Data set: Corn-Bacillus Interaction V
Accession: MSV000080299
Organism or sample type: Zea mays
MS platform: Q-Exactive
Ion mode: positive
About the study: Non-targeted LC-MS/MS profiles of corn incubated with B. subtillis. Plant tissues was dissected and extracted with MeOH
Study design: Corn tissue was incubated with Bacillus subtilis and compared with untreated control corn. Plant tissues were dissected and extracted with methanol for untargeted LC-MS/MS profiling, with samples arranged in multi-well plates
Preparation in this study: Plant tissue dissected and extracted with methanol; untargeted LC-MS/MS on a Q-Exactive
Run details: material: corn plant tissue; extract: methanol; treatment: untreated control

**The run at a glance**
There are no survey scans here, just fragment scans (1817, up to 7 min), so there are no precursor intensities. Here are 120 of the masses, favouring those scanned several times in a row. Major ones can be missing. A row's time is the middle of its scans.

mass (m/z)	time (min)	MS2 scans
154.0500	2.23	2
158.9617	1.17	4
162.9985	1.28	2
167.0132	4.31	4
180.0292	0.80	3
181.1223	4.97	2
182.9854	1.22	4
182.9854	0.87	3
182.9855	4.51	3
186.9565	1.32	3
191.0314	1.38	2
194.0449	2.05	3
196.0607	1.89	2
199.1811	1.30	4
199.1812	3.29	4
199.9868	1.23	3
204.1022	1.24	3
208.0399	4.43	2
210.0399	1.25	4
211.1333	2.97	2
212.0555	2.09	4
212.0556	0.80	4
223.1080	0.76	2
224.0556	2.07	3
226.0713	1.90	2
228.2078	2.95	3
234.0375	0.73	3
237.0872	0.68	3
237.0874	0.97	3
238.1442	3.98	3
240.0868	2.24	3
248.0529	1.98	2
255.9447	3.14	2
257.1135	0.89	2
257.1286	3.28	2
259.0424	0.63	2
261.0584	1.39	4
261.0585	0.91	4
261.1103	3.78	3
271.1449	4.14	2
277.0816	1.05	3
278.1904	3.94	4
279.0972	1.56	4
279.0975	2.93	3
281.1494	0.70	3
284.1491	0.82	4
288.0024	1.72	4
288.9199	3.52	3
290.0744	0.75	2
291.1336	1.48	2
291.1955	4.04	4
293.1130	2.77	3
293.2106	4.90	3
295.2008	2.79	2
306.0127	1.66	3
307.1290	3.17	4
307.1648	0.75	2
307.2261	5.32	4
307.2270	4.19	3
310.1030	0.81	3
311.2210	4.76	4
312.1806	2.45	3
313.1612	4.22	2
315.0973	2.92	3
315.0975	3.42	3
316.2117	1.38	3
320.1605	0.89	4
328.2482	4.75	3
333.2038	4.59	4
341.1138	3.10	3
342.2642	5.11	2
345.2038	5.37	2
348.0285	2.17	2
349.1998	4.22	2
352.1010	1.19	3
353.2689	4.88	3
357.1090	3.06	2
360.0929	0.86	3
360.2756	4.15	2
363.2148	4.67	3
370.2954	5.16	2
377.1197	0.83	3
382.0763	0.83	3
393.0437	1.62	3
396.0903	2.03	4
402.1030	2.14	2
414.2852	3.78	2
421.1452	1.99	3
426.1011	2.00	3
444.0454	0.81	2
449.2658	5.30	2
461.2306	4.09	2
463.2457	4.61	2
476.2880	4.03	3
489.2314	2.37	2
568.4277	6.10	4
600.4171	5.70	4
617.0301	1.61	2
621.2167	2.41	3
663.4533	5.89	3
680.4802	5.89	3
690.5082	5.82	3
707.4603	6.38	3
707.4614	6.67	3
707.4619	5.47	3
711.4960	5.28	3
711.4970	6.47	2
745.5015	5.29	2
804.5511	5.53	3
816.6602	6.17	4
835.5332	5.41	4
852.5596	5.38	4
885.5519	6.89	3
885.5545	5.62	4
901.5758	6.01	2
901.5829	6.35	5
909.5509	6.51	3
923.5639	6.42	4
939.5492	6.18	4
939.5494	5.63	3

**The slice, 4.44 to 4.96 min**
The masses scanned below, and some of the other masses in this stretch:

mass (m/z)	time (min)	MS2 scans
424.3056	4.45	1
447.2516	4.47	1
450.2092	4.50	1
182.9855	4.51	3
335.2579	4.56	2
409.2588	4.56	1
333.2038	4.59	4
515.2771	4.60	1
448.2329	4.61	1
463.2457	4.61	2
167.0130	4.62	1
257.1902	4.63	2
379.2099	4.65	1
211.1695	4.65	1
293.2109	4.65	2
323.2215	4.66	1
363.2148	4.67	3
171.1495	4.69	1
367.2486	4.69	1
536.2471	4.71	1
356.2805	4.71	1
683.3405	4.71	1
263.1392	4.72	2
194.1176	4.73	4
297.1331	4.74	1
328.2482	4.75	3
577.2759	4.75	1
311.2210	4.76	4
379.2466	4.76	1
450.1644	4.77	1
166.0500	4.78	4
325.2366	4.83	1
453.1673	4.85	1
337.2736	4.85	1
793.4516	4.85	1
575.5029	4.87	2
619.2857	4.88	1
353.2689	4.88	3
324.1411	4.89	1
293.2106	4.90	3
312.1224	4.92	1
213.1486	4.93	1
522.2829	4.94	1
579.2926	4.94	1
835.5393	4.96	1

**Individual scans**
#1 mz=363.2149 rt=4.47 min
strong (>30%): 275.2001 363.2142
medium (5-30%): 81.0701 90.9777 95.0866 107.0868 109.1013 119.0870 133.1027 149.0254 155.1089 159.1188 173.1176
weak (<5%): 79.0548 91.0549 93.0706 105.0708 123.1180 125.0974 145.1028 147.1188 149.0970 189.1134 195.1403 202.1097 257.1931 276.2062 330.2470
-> Likely formula C19H32O5 ([M+Na]+, ion C19H32NaO5+). This scan alone may not settle the call. (p = 0.85).
Peaks:
- 79.0548: C6H7+
- 81.0701: C6H9+
- 91.0549: C7H7+
- 93.0706: C7H9+
- 105.0708: C8H9+
- 109.1013: C8H13+
- 149.0970: C10H13O+
- 173.1176: C9H17O3+
- 275.2001: C18H27O2+
- 363.2142: C19H32NaO5+ precursor

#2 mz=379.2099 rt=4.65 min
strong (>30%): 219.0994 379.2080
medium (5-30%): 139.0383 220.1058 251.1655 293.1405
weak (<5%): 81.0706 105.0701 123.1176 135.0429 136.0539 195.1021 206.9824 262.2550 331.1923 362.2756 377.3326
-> Ion formula probably C19H32NaO6+. This ion alone may not settle the call. (p = 0.63).
Peaks:
- 123.1176: C9H15+
- 139.0383: C7H7O3+
- 219.0994: C11H16NaO3+
- 251.1655: C15H23O3+
- 379.2080: C19H32NaO6+ precursor

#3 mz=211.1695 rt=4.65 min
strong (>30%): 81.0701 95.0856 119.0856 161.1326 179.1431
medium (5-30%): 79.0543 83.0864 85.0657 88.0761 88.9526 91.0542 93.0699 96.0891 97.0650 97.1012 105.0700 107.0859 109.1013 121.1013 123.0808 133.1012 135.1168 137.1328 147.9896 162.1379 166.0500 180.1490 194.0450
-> A weak lead: FA 12:2 methyl ester, C13H22O2, [M+H]+. (p = 0.53).
Peaks:
- 79.0543: C6H7+
- 81.0701: C6H9+
- 83.0864: C6H11+
- 85.0657: C5H9O+
- 91.0542: C7H7+
- 93.0699: C7H9+
- 95.0856: C7H11+
- 97.0650: C6H9O+
- 97.1012: C7H13+
- 105.0700: C8H9+
- 107.0859: C8H11+
- 109.1013: C8H13+
- 121.1013: C9H13+
- 123.0808: C8H11O+
- 133.1012: C10H13+
- 135.1168: C10H15+
- 137.1328: C10H17+
- 161.1326: C12H17+
- 179.1431: C12H19O+

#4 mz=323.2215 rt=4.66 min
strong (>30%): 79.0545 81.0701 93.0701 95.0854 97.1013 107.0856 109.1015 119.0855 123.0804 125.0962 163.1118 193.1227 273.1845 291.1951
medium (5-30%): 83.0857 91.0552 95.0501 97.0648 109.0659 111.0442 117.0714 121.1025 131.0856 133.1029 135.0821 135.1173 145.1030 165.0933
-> A weak lead: FA 18:4;O2 methyl ester, C19H30O4, [M+H]+. (p = 0.67).
Peaks:
- 79.0545: C6H7+
- 81.0701: C6H9+
- 83.0857: C6H11+
- 91.0552: C7H7+
- 93.0701: C7H9+
- 95.0501: C6H7O+
- 95.0854: C7H11+
- 97.0648: C6H9O+
- 97.1013: C7H13+
- 107.0856: C8H11+
- 109.1015: C8H13+
- 111.0442: C6H7O2+
- 119.0855: C9H11+
- 123.0804: C8H11O+
- 125.0962: C8H13O+
- 131.0856: C10H11+
- 135.1173: C10H15+
- 163.1118: C11H15O+
- 193.1227: C12H17O2+
- 273.1845: C18H25O2+
- 291.1951: C18H27O3+

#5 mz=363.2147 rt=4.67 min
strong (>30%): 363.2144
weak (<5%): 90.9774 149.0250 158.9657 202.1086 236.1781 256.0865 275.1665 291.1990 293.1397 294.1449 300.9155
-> Ion formula probably C19H32NaO5+. This scan alone may not settle the call.

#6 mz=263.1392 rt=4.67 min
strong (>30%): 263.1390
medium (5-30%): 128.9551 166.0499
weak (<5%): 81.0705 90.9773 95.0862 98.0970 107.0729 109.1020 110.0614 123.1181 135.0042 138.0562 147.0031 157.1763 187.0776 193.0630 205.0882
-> Ion formula probably C14H19N2O3+. The call may need more than this one scan.

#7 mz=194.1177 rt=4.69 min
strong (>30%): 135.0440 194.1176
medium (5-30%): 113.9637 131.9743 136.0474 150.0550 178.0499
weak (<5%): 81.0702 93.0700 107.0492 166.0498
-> Likely formula C11H15NO2 ([M+H]+, ion C11H16NO2+). (p = 0.74).
Peaks:
- 93.0700: C7H9+
- 107.0492: C7H7O+
- 135.0440: C8H7O2+
- 150.0550: C8H8NO2+
- 194.1176: C11H16NO2+ precursor

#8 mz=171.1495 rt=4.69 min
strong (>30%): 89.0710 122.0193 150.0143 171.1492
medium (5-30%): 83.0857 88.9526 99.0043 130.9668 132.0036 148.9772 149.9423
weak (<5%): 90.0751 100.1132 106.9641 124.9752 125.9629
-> Ion formula probably C9H19N2O+. This scan alone may not settle the call.

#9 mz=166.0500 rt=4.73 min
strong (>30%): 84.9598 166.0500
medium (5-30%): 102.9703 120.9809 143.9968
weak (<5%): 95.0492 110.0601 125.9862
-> Likely calcium adduct ion: CaC2H12N3O3+. (p = 0.59)

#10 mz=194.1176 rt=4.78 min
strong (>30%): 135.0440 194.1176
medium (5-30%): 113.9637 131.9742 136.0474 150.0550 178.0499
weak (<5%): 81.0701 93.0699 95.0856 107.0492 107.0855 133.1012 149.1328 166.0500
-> Likely formula C11H15NO2 ([M+H]+, ion C11H16NO2+). (p = 0.73).
Peaks:
- 81.0701: C6H9+
- 93.0699: C7H9+
- 107.0492: C7H7O+
- 135.0440: C8H7O2+
- 150.0550: C8H8NO2+
- 194.1176: C11H16NO2+ precursor

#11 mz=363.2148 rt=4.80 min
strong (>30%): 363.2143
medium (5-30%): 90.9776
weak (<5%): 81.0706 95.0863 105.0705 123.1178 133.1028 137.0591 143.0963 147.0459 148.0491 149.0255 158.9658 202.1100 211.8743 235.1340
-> Ion formula probably C19H32NaO5+. This scan alone may not settle the call.

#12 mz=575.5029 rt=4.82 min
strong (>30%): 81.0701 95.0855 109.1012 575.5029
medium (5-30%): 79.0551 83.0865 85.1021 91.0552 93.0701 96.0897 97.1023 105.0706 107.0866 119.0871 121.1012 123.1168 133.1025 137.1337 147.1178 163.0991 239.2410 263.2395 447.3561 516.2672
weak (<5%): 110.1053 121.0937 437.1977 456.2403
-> Low-mass fragments fit 123.1168 C9H15+, 121.1012 C9H13+, 109.1012 C8H13+, 105.0706 C8H9+, 95.0855 C7H11+, 93.0701 C7H9+, 85.1021 C6H13+, 81.0701 C6H9+, 79.0551 C6H7+.

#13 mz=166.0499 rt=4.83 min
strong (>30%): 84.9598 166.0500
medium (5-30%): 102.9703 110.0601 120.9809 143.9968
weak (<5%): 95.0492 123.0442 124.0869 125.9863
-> Likely calcium adduct ion: CaC2H12N3O3+. (p = 0.59)

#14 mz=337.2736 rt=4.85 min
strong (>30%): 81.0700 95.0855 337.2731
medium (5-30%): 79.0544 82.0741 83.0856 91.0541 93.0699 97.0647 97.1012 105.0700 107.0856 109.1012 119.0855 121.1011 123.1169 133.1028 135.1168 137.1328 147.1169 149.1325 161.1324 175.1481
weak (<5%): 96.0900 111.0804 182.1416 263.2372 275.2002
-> A weak lead: MG 18:2, C21H38O4, [M+H-H2O]+. (p = 0.58).
Peaks:
- 79.0544: C6H7+
- 81.0700: C6H9+
- 83.0856: C6H11+
- 91.0541: C7H7+
- 93.0699: C7H9+
- 95.0855: C7H11+
- 97.0647: C6H9O+
- 97.1012: C7H13+
- 105.0700: C8H9+
- 107.0856: C8H11+
- 109.1012: C8H13+
- 111.0804: C7H11O+
- 119.0855: C9H11+
- 121.1011: C9H13+
- 123.1169: C9H15+
- 135.1168: C10H15+
- 137.1328: C10H17+
- 147.1169: C11H15+
- 149.1325: C11H17+
- 161.1324: C12H17+
- 175.1481: C13H19+
- 263.2372: C18H31O+
- 275.2002: C18H27O2+
- 337.2731: C21H37O3+ precursor

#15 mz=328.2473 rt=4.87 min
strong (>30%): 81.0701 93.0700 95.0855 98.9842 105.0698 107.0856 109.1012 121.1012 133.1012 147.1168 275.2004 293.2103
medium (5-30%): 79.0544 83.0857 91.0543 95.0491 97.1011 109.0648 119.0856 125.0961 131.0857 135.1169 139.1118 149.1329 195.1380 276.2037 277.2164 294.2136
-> Likely formula C18H30O4 ([M+NH4]+, ion C18H34NO4+). (p = 0.97).
Peaks:
- 79.0544: C6H7+
- 81.0701: C6H9+
- 83.0857: C6H11+
- 91.0543: C7H7+
- 93.0700: C7H9+
- 95.0491: C6H7O+
- 95.0855: C7H11+
- 97.1011: C7H13+
- 105.0698: C8H9+
- 107.0856: C8H11+
- 109.0648: C7H9O+
- 109.1012: C8H13+
- 119.0856: C9H11+
- 121.1012: C9H13+
- 125.0961: C8H13O+
- 131.0857: C10H11+
- 133.1012: C10H13+
- 135.1169: C10H15+
- 139.1118: C9H15O+
- 147.1168: C11H15+
- 149.1329: C11H17+
- 195.1380: C12H19O2+
- 275.2004: C18H27O2+
- 293.2103: C18H29O3+

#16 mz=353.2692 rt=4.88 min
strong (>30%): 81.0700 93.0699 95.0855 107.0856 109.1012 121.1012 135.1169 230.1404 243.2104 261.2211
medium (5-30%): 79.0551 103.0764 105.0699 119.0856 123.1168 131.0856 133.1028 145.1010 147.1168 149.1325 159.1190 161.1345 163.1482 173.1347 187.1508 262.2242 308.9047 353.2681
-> Ion formula C21H37O4+; adduct and structure open. (p = 1.00).
Peaks:
- 79.0551: C6H7+
- 81.0700: C6H9+
- 93.0699: C7H9+
- 95.0855: C7H11+
- 105.0699: C8H9+
- 107.0856: C8H11+
- 109.1012: C8H13+
- 119.0856: C9H11+
- 121.1012: C9H13+
- 123.1168: C9H15+
- 131.0856: C10H11+
- 135.1169: C10H15+
- 145.1010: C11H13+
- 147.1168: C11H15+
- 149.1325: C11H17+
- 163.1482: C12H19+
- 243.2104: C18H27+
- 261.2211: C18H29O+
- 353.2681: C21H37O4+ precursor

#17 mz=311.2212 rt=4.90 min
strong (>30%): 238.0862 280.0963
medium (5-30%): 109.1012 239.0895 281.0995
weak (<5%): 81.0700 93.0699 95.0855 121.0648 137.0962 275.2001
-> Appears at about the same time as scan 15, and together they fit one molecule, C18H30O4, as [M+NH4]+ there and [M+H]+ here. The ion is then C18H31O4+.

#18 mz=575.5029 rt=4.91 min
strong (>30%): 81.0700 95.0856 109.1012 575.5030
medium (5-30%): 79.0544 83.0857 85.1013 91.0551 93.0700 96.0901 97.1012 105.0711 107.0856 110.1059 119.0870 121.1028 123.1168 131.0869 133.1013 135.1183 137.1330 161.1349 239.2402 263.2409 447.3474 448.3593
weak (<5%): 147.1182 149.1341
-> Ion formula probably C37H67O4+. The call may need more than this one scan. (p = 0.54).
Peaks:
- 79.0544: C6H7+
- 81.0700: C6H9+
- 83.0857: C6H11+
- 85.1013: C6H13+
- 91.0551: C7H7+
- 93.0700: C7H9+
- 95.0856: C7H11+
- 97.1012: C7H13+
- 107.0856: C8H11+
- 109.1012: C8H13+
- 123.1168: C9H15+
- 133.1013: C10H13+
- 137.1330: C10H17+
- 447.3474: C28H47O4+
- 575.5030: C37H67O4+ precursor

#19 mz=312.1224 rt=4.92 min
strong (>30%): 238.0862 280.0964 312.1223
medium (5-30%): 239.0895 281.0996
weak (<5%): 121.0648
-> Mass differences fit CH4O to 280.0964. Tentative formulas, best first: C10H22N3O6S+, score 0.10.

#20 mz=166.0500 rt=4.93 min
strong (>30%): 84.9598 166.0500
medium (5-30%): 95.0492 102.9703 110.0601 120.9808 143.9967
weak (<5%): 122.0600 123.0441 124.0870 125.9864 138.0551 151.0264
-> Likely calcium adduct ion: CaC2H12N3O3+. (p = 0.59)

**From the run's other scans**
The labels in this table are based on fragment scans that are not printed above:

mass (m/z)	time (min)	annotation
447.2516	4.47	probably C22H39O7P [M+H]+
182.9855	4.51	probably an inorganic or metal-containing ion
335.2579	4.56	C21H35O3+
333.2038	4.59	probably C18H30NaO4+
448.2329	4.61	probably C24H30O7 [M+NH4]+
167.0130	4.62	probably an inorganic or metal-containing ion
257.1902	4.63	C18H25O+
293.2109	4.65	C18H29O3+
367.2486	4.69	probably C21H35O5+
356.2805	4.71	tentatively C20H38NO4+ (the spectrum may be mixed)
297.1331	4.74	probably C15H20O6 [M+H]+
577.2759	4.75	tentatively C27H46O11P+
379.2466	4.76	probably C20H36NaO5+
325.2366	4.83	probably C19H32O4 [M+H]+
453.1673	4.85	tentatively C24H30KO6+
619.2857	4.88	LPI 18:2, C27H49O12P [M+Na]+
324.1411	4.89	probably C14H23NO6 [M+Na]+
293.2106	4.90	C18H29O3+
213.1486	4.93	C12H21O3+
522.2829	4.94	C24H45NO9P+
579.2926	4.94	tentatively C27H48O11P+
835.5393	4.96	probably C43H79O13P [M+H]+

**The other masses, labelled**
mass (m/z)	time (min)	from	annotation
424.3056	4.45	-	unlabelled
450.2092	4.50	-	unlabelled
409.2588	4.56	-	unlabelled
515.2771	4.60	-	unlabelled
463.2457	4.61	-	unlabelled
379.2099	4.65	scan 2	tentatively C19H32NaO6+
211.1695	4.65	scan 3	tentatively FA 12:2 methyl ester, C13H22O2 [M+H]+
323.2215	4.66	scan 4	tentatively FA 18:4;O2 methyl ester, C19H30O4 [M+H]+
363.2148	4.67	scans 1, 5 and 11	probably C19H32O5 [M+Na]+
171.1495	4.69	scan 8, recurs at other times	tentatively C9H19N2O+ (perhaps background, or a peak's tail)
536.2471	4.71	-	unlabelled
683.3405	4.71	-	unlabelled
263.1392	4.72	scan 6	tentatively C14H19N2O3+
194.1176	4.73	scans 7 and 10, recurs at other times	probably C11H15NO2 [M+H]+ (perhaps background, or a peak's tail)
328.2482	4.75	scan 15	probably C18H30O4 [M+NH4]+
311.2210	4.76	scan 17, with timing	probably [M+H]+ of the molecule that gives 328.2482 (C18H30O4)
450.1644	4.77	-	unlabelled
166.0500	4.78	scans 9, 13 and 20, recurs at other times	probably a calcium adduct ion (perhaps background, or a peak's tail)
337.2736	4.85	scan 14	tentatively MG 18:2, C21H38O4 [M+H-H2O]+
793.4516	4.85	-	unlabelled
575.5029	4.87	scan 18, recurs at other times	tentatively C37H67O4+ (perhaps background, or a peak's tail)
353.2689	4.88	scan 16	C21H37O4+
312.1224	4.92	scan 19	unlabelled

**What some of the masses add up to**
- At 4.75 min, 2 masses probably come from one molecule, C18H30O4: 328.2482 [M+NH4]+ and 311.2210 [M+H]+.